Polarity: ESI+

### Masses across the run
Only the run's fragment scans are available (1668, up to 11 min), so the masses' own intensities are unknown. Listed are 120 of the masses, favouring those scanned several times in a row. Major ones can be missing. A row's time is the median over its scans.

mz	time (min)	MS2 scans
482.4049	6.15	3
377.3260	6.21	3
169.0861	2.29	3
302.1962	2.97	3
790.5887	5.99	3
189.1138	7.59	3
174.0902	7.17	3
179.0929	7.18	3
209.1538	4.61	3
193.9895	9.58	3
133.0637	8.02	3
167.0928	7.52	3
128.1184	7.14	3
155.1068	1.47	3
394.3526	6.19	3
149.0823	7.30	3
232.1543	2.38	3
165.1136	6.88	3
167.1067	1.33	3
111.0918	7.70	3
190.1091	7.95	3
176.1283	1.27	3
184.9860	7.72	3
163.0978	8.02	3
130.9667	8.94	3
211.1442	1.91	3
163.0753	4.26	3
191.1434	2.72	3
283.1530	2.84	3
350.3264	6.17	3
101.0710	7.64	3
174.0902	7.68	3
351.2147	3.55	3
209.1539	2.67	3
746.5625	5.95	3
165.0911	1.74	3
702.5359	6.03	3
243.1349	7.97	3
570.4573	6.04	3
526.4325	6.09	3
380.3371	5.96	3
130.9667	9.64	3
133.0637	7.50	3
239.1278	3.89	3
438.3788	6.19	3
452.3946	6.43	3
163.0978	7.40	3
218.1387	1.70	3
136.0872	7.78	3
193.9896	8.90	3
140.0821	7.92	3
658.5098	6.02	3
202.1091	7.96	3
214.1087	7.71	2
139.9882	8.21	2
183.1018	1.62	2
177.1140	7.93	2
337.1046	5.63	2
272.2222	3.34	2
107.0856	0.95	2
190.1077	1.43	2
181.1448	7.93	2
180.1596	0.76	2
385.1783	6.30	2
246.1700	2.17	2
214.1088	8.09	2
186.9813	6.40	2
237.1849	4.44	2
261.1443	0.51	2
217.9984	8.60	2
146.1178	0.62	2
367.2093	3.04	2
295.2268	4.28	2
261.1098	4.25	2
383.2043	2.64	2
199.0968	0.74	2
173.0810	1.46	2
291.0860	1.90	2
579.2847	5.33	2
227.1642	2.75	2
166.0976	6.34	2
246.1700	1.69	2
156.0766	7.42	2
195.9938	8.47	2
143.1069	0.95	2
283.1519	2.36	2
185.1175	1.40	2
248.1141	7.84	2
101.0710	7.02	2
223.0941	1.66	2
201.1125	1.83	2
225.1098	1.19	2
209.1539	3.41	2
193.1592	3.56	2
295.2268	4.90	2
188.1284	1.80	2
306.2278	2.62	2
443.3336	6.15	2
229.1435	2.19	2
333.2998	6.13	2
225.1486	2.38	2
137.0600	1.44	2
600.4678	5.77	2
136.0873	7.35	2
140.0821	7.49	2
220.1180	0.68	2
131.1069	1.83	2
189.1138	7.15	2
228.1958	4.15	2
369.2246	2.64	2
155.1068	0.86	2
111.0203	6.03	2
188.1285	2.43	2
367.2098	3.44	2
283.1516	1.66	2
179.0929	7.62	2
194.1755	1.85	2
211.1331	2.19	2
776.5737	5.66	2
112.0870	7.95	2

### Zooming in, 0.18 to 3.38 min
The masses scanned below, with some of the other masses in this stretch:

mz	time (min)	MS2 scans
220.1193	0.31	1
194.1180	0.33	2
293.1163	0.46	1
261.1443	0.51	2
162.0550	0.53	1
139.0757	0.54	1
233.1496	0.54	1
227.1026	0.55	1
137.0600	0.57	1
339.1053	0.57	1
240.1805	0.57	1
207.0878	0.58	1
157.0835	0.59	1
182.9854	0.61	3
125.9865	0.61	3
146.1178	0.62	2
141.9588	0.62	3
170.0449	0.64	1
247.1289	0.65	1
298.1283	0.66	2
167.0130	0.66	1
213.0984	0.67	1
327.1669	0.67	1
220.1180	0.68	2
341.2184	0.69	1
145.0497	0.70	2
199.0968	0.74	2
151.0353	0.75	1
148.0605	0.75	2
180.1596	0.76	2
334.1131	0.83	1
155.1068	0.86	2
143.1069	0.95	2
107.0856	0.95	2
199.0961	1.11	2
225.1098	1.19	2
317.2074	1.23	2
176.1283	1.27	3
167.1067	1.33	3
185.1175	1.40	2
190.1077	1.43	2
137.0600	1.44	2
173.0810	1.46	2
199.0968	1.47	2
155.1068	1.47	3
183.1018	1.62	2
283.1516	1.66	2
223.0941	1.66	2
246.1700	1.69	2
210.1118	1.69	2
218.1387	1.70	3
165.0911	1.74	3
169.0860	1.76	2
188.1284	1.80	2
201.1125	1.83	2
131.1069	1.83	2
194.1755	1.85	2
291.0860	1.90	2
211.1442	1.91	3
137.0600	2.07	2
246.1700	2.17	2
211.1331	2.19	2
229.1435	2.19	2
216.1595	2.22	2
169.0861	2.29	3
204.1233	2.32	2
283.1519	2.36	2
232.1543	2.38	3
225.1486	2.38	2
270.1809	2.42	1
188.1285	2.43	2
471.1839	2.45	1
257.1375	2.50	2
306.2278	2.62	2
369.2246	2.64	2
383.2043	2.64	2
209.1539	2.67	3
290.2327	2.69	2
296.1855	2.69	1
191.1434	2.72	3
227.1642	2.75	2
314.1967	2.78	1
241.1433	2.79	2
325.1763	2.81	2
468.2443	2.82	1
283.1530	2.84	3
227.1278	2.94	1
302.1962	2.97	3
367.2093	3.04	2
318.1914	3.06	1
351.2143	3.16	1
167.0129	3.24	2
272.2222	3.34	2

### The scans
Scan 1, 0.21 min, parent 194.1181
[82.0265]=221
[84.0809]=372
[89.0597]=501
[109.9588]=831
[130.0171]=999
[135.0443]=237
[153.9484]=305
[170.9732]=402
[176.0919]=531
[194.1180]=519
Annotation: Best ion formula, uncertain: C11H16NO2+. This scan alone may not settle the call. Some main peaks are unassigned, so the spectrum may be mixed.

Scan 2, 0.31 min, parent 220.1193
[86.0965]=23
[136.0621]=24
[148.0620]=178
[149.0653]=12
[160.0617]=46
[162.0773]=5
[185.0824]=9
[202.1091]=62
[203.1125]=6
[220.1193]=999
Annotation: [M+H]+ of C10H13N5O: Zeatin, CC(=CCNc1nc[nH]c2ncnc1-2)CO. Class: Imidazopyrimidines.
Structure candidates for C10H13N5O [M+H]+, most likely first:
Zeatin, CC(=CCNc1nc[nH]c2ncnc1-2)CO, p=0.91
something else, p=0.09
Peak formulas, by exact mass:
136.0621 = C5H6N5+ protonated adenine
148.0620 = C6H6N5+ (C4H8O lost)
160.0617 = C7H6N5+ (C3H8O lost)
185.0824 = C10H9N4+ (H2O + NH3 lost)
202.1091 = C10H12N5+ (H2O lost)
220.1193 = C10H14N5O+ precursor

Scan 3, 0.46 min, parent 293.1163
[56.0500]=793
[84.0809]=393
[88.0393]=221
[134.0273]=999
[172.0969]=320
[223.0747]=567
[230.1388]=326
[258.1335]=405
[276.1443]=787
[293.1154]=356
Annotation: Ion C11H21N2O5S+, likely [M+H]+ of C11H20N2O5S; structure open. Class: Carboxylic acids and derivatives.
Structure candidates for C11H20N2O5S [M+H]+, most likely first:
CCCC(=O)NC(CCSCC(N)C(=O)O)C(=O)O (in silico), p=0.12
CCCC(=O)NC(CSCCC(N)C(=O)O)C(=O)O (in silico), p=0.03
something else, p=0.85
Peak formulas, by exact mass:
56.0500 = C3H6N+
84.0809 = C5H10N+
88.0393 = C3H6NO2+
134.0273 = C4H8NO2S+ (C7H13NO3 lost)
172.0969 = C8H14NO3+ (C3H7NO2S lost)
223.0747 = C7H15N2O4S+ (C4H6O lost)
230.1388 = C11H20NO4+ (HNOS lost)
293.1154 = C11H21N2O5S+ precursor

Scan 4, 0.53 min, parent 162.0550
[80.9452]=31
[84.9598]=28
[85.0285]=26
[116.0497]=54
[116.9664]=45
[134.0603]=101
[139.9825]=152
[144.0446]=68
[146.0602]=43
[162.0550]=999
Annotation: Ion C9H8NO2+, likely [M+H]+ of C9H7NO2; structure open.

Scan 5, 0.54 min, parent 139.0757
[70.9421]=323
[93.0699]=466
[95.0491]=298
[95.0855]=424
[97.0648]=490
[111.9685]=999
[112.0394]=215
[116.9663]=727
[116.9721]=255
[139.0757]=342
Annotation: Composition C8H11O2+; not identified further. This scan alone may not settle the call.

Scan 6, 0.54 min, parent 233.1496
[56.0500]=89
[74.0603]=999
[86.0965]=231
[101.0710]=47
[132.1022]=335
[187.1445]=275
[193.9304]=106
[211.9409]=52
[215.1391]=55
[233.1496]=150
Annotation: Ion C10H21N2O4+, likely [M+H]+ of C10H20N2O4; structure open. Class: Carboxylic acids and derivatives.
Peak formulas, by exact mass:
56.0500 = C3H6N+ (C7H15NO4 lost)
74.0603 = C3H8NO+ (C7H13NO3 lost)
86.0965 = C5H12N+ (C5H9NO4 lost)
101.0710 = C4H9N2O+ (C6H12O3 lost)
132.1022 = C6H14NO2+ (C4H7NO2 lost)
187.1445 = C9H19N2O2+ (CH2O2 lost)
215.1391 = C10H19N2O3+ (H2O lost)
233.1496 = C10H21N2O4+ precursor

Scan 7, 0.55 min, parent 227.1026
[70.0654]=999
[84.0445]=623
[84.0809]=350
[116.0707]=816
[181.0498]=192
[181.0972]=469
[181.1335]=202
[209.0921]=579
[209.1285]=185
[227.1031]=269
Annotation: Tentatively Cyclo(Pro-Glu), O=C(O)CCC1NC(=O)C2CCCN2C1=O or a related isomer (C10H14N2O4, [M+H]+). Class: Carboxylic acids and derivatives.
Peak formulas, by exact mass:
70.0654 = C4H8N+ (C6H7NO4 lost)
84.0445 = C4H6NO+ (C6H9NO3 lost)
84.0809 = C5H10N+ (C5H5NO4 lost)
116.0707 = C5H10NO2+ (C5H5NO2 lost)
181.0498 = C9H9O4+ (CH6N2 lost)
181.0972 = C9H13N2O2+ (CH2O2 lost)
209.0921 = C10H13N2O3+ (H2O lost)
227.1031 = C10H15N2O4+ precursor

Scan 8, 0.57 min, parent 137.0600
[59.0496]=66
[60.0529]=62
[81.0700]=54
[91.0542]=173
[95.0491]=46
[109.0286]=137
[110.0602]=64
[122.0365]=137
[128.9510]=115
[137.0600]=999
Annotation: Neutral losses: C2H4 to 109.0286, C2H2O to 95.0491, CH2O2 to 91.0542. By mass alone: 109.0286 C6H5O2+, 95.0491 C6H7O+, 91.0542 C7H7+, 81.0700 C6H9+, 59.0496 C3H7O+. No formula scored well. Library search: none.

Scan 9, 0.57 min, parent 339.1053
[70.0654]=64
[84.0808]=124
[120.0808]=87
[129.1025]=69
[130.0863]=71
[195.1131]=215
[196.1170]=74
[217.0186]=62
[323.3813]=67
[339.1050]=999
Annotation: By mass alone: 130.0863 C6H12NO2+, 129.1025 C6H13N2O+, 120.0808 C8H10N+, 84.0808 C5H10N+, 70.0654 C4H8N+. No formula scored well. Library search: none.

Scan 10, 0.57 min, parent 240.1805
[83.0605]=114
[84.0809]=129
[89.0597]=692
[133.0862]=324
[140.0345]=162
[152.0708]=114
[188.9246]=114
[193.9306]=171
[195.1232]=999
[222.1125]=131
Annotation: Tentatively 3,6,9,12-Tetraoxatetradecan-1-ol, CCOCCOCCOCCOCCO (C10H22O5, [M+NH4]+). Class: Organooxygen compounds.
Structure candidates for C10H22O5 [M+NH4]+, most likely first:
3,6,9,12-Tetraoxatetradecan-1-ol, CCOCCOCCOCCOCCO, p=0.53
something else, p=0.47
Peak formulas, by exact mass:
89.0597 = C4H9O2+
195.1232 = C8H19O5+ (C2H7N lost)

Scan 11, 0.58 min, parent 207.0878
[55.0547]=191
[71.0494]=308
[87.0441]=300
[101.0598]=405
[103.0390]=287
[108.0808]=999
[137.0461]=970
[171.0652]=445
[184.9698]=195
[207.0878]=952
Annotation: Ion C9H11N4O2+, likely [M+H]+ of C9H10N4O2; structure open. Class: Imidazopyrimidines.
Peak formulas, by exact mass:
55.0547 = C4H7+ (C5H4N4O2 lost)
71.0494 = C4H7O+ (C5H4N4O lost)
87.0441 = C4H7O2+ (C5H4N4 lost)
101.0598 = C5H9O2+ (C4H2N4 lost)
108.0808 = C7H10N+ (C2HN3O2 lost)
137.0461 = C5H5N4O+ (C4H6O lost)
207.0878 = C9H11N4O2+ precursor

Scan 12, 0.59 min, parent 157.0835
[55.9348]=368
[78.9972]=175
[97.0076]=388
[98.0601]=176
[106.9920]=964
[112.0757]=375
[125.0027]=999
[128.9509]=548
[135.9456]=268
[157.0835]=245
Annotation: Best ion formula, uncertain: C6H14NaO3+. This scan alone may not settle the call. Some main peaks are unassigned, so the spectrum may be mixed.

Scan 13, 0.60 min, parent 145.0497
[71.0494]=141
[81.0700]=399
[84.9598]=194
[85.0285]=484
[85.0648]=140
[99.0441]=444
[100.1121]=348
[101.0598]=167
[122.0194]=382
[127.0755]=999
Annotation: Best ion formula, uncertain: C6H9O4+. Some main peaks are unassigned, so the spectrum may be mixed.

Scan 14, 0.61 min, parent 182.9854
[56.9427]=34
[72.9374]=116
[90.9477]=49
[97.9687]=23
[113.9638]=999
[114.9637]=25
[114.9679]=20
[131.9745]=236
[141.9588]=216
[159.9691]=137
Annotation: Reads as inorganic or metal-containing ion.

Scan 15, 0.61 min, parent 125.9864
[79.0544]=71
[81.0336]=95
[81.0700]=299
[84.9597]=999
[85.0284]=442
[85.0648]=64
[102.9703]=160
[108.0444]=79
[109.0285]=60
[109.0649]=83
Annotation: Reads as calcium adduct ion (CaC3H4NO2+).

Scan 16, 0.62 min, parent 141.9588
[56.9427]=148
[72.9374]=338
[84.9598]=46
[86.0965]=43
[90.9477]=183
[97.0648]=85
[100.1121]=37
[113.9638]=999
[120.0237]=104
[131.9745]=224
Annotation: Reads as inorganic or metal-containing ion.

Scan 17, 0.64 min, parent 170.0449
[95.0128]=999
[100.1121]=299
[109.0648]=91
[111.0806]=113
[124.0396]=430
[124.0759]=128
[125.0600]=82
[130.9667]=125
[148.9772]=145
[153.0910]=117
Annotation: [M+H]+ of C7H7NO4; probably N-(2-furoyl)glycine, O=C(O)CNC(=O)c1ccco1 or a near isomer.
Structure candidates for C7H7NO4 [M+H]+, most likely first:
N-(2-furoyl)glycine, O=C(O)CNC(=O)c1ccco1, p=0.47
something else, p=0.53
Peak formulas, by exact mass:
95.0128 = C5H3O2+ (C2H5NO2 lost)
124.0396 = C6H6NO2+ (CH2O2 lost)

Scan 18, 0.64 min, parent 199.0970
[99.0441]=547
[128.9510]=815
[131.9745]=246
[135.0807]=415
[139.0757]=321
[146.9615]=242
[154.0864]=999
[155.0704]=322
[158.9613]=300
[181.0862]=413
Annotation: Neutral losses: H2O to 181.0862, C2H4O2 to 139.0757, CH2O2 + H2O to 135.0807. By mass alone: 155.0704 C8H11O3+, 154.0864 C8H12NO2+, 139.0757 C8H11O2+, 135.0807 C9H11O+, 99.0441 C5H7O2+. No formula scored well. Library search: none.

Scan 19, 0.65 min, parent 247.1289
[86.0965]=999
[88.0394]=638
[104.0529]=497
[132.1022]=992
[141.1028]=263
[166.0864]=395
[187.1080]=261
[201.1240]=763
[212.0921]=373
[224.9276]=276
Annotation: Ion C10H19N2O5+, likely [M+H]+ of C10H18N2O5; structure open. Class: Carboxylic acids and derivatives.
Peak formulas, by exact mass:
86.0965 = C5H12N+ (C5H7NO5 lost)
88.0394 = C3H6NO2+ (C7H13NO3 lost)
132.1022 = C6H14NO2+ (C4H5NO3 lost)
141.1028 = C7H13N2O+ (C3H6O4 lost)
166.0864 = C9H12NO2+
187.1080 = C8H15N2O3+ (C2H4O2 lost)
201.1240 = C9H17N2O3+ (CH2O2 lost)
212.0921 = C10H14NO4+ (H2O + NH3 lost)

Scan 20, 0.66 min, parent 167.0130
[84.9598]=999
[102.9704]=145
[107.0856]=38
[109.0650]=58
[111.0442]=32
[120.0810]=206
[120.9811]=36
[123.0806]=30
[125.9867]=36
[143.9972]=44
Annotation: Reads as calcium adduct ion (CaC5H7N2O2+).

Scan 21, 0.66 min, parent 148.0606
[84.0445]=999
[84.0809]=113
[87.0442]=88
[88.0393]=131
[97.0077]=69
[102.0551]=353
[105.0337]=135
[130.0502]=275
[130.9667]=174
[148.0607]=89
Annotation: [M+H]+ of C5H9NO4, probably glutamic acid, NC(CCC(=O)O)C(=O)O. Class: Carboxylic acids and derivatives.
Structure candidates for C5H9NO4 [M+H]+, most likely first:
glutamic acid, NC(CCC(=O)O)C(=O)O, p=0.89
something else, p=0.11
Peak formulas, by exact mass:
84.0445 = C4H6NO+ (CH2O2 + H2O lost)
87.0442 = C4H7O2+ (CH3NO2 lost)
88.0393 = C3H6NO2+ (C2H4O2 lost)
102.0551 = C4H8NO2+ (CH2O2 lost)
130.0502 = C5H8NO3+ (H2O lost)
148.0607 = C5H10NO4+ precursor

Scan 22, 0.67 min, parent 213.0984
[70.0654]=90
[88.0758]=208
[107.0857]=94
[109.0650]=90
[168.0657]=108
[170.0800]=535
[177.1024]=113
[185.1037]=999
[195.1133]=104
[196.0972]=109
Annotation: Ion C8H13N4O3+, likely [M+H]+ of C8H12N4O3; structure open. Class: Diazines. This scan alone may not settle the call.
Structure candidates for C8H12N4O3 [M+H]+, most likely first:
CN(C=O)c1c(N)n(C)c(=O)n(C)c1=O, p=0.44
something else, p=0.56
Peak formulas, by exact mass:
70.0654 = C4H8N+ (C4H5N3O3 lost)
88.0758 = C4H10NO+ (C4H3N3O2 lost)
170.0800 = C6H10N4O2+•
185.1037 = C7H13N4O2+ (CO lost)

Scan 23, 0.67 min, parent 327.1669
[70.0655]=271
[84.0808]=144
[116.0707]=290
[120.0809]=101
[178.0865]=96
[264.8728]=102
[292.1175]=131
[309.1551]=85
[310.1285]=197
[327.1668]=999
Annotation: By mass alone: 120.0809 C8H10N+, 116.0707 C5H10NO2+, 84.0808 C5H10N+, 70.0655 C4H8N+. Formula candidates: C14H23N4O5+, score 0.35. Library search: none.

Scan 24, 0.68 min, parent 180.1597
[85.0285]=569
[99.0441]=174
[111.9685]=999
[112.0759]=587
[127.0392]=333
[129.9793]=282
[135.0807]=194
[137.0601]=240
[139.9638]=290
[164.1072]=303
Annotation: No formula scored well. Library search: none.

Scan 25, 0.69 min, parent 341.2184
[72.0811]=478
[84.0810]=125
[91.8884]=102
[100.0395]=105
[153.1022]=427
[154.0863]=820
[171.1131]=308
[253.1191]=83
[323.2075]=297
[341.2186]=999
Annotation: Composition C16H29N4O4+; not identified further. Class: Lactams.
Peak formulas, by exact mass:
72.0811 = C4H10N+
84.0810 = C5H10N+
100.0395 = C4H6NO2+
153.1022 = C8H13N2O+ (C8H16N2O3 lost)
154.0863 = C8H12NO2+ (C8H17N3O2 lost)
171.1131 = C8H15N2O2+ (C8H14N2O2 lost)
253.1191 = C12H17N2O4+ (C4H12N2 lost)
323.2075 = C16H27N4O3+ (H2O lost)
341.2186 = C16H29N4O4+ precursor

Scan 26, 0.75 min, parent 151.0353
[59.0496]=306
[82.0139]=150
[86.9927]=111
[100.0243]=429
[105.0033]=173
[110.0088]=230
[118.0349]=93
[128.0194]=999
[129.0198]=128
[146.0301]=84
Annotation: Reads as magnesium adduct ion (MgC5H7N2O2+).

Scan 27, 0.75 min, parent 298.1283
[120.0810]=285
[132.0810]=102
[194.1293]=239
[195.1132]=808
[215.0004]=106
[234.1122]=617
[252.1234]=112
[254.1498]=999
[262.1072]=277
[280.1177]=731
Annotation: Ion C14H20NO6+, likely [M+H]+ of C14H19NO6; structure open.

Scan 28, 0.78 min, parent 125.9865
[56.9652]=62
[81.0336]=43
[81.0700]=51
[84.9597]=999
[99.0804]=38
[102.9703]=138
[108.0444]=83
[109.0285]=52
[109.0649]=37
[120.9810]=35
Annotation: Reads as calcium adduct ion (CaC3H4NO2+).

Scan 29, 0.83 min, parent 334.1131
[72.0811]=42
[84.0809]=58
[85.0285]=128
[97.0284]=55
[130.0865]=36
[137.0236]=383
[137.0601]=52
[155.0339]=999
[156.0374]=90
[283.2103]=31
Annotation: Composition C13H20NO9+; not identified further.
Peak formulas, by exact mass:
85.0285 = C4H5O2+
97.0284 = C5H5O2+
137.0236 = C7H5O3+ (C6H15NO6 lost)
137.0601 = C8H9O2+ (C5H11NO7 lost)
155.0339 = C7H7O4+ (C6H13NO5 lost)

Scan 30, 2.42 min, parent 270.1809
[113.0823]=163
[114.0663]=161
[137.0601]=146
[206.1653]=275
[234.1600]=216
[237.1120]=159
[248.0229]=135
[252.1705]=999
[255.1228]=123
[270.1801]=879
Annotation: Best ion formula, uncertain: C13H24N3O3+.
Peak formulas, by exact mass:
114.0663 = C4H8N3O+ (C9H16O2 lost)
137.0601 = C8H9O2+ (C5H15N3O lost)
206.1653 = C12H20N3+ (CH2O2 + H2O lost)
234.1600 = C13H20N3O+ (2 H2O lost)
252.1705 = C13H22N3O2+ (H2O lost)
270.1801 = C13H24N3O3+ precursor

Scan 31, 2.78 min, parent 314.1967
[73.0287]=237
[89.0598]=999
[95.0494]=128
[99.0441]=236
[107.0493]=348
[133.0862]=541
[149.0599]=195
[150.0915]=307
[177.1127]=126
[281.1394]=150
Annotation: Composition C16H28NO5+; not identified further.
Peak formulas, by exact mass:
73.0287 = C3H5O2+
89.0598 = C4H9O2+
95.0494 = C6H7O+
99.0441 = C5H7O2+
107.0493 = C7H7O+
133.0862 = C6H13O3+ (C10H15NO2 lost)
149.0599 = C9H9O2+
150.0915 = C9H12NO+ (C7H16O4 lost)
177.1127 = C8H17O4+ (C8H11NO lost)

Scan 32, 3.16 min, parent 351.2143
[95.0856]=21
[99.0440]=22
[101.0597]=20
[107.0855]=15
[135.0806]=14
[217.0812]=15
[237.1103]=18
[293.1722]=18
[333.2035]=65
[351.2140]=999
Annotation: Best ion formula, uncertain: C18H32NaO5+.
Structure candidates for C18H32O5 [M+Na]+, most likely first:
CCCCCC1CCCCCC(O)CC(O)C(O)C=CC(=O)O1, p=0.20
something else, p=0.80
Peak formulas, by exact mass:
95.0856 = C7H11+
99.0440 = C5H7O2+
101.0597 = C5H9O2+
107.0855 = C8H11+
135.0806 = C9H11O+
237.1103 = C11H18NaO4+ (C7H14O lost)
293.1722 = C15H26NaO4+ (C3H6O lost)
333.2035 = C18H30NaO4+ (H2O lost)
351.2140 = C18H32NaO5+ precursor

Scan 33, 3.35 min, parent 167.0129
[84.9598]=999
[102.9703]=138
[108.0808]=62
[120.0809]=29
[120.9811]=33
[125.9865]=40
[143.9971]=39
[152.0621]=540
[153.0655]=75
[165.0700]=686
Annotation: Reads as calcium adduct ion (CaC5H7N2O2+). This scan alone may not settle the call.

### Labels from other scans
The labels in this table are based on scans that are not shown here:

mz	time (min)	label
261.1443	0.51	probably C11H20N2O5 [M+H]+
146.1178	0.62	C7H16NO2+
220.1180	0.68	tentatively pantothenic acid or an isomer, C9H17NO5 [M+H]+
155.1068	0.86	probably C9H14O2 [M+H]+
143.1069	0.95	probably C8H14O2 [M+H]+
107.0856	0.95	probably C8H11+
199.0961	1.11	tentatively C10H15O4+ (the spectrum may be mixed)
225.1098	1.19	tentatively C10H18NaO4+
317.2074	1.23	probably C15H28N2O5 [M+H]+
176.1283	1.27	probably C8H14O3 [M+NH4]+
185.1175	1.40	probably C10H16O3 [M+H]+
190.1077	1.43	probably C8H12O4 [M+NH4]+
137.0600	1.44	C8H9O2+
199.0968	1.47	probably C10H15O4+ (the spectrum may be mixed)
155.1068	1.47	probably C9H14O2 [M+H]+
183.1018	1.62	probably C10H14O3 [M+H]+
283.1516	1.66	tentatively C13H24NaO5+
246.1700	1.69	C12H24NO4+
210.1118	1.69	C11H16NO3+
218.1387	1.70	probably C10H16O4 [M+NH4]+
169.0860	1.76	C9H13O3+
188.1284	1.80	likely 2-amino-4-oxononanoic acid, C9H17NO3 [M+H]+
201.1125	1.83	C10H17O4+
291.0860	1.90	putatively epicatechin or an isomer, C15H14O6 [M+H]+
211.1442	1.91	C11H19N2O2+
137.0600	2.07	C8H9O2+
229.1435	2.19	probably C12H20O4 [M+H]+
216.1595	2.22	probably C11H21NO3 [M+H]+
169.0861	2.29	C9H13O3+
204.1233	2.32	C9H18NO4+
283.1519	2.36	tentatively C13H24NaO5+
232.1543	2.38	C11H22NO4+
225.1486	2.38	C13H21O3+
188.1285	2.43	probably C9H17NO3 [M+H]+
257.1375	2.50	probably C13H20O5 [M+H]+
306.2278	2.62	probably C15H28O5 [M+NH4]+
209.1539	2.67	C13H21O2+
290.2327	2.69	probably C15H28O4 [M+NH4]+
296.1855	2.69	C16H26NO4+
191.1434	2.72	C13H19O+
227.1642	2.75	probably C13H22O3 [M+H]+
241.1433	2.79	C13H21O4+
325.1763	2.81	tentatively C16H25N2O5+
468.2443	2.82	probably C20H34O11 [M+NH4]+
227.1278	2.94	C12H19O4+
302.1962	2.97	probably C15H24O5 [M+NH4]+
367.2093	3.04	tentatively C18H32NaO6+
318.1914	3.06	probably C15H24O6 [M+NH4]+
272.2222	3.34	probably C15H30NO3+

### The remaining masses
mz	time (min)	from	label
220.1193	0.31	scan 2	Zeatin, C10H13N5O [M+H]+
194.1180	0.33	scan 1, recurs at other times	tentatively C11H16NO2+ (the spectrum may be mixed) (perhaps background, or a peak's tail)
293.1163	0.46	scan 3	probably C11H20N2O5S [M+H]+
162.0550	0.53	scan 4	probably C9H7NO2 [M+H]+
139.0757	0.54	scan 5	probably C8H11O2+
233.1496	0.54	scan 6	probably C10H20N2O4 [M+H]+
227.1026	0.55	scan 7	tentatively Cyclo(Pro-Glu) or an isomer, C10H14N2O4 [M+H]+
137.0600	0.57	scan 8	unlabelled
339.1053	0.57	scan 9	unlabelled
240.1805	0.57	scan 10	tentatively 3,6,9,12-Tetraoxatetradecan-1-ol, C10H22O5 [M+NH4]+, usually a lab contaminant
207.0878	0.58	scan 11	probably C9H10N4O2 [M+H]+
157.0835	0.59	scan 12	tentatively C6H14NaO3+ (the spectrum may be mixed)
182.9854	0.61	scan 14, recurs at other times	probably an inorganic or metal-containing ion (perhaps background, or a peak's tail)
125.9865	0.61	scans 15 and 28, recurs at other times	probably a calcium adduct ion (perhaps background, or a peak's tail)
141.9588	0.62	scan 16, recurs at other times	probably an inorganic or metal-containing ion (perhaps background, or a peak's tail)
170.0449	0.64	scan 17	likely N-(2-furoyl)glycine or an isomer, C7H7NO4 [M+H]+
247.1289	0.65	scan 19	probably C10H18N2O5 [M+H]+
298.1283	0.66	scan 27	probably C14H19NO6 [M+H]+
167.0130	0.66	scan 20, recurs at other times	probably a calcium adduct ion (perhaps background, or a peak's tail)
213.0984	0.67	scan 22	probably C8H12N4O3 [M+H]+
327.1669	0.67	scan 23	unlabelled
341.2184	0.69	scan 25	C16H29N4O4+
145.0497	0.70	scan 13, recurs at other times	tentatively C6H9O4+ (the spectrum may be mixed) (perhaps background, or a peak's tail)
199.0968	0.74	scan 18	unlabelled
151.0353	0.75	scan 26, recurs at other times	probably a magnesium adduct ion (perhaps background, or a peak's tail)
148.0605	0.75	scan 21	likely glutamic acid, C5H9NO4 [M+H]+
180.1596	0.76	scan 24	unlabelled
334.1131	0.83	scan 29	C13H20NO9+
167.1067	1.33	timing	probably [M+H-H2O]+ of the molecule that gives 185.1175 (C10H16O3)
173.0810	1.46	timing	probably [M+H]+ of the molecule that gives 190.1077 (C8H12O4)
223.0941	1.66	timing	probably [M+Na]+ of the molecule that gives 218.1387 (C10H16O4)
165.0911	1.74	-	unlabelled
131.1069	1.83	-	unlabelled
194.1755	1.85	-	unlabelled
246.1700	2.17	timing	probably [M+NH4]+ of the molecule that gives 229.1435 (C12H20O4)
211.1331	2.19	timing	probably [M+H-H2O]+ of the molecule that gives 229.1435 (C12H20O4)
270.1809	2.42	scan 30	tentatively C13H24N3O3+
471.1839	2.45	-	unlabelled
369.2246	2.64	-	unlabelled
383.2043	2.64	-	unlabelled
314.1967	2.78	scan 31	C16H28NO5+
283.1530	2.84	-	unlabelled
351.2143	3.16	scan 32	tentatively C18H32NaO5+
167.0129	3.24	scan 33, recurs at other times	probably a calcium adduct ion (perhaps background, or a peak's tail)

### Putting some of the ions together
- At 1.40 min, 2 masses probably come from one molecule, C10H16O3: 185.1175 [M+H]+ and 167.1067 [M+H-H2O]+.
- At 1.43 min, 2 masses probably come from one molecule, C8H12O4: 190.1077 [M+NH4]+ and 173.0810 [M+H]+.
- At 1.70 min, 2 masses probably come from one molecule, C10H16O4: 218.1387 [M+NH4]+ and 223.0941 [M+Na]+.
- At 2.19 min, 3 masses probably come from one molecule, C12H20O4: 229.1435 [M+H]+, 246.1700 [M+NH4]+ and 211.1331 [M+H-H2O]+.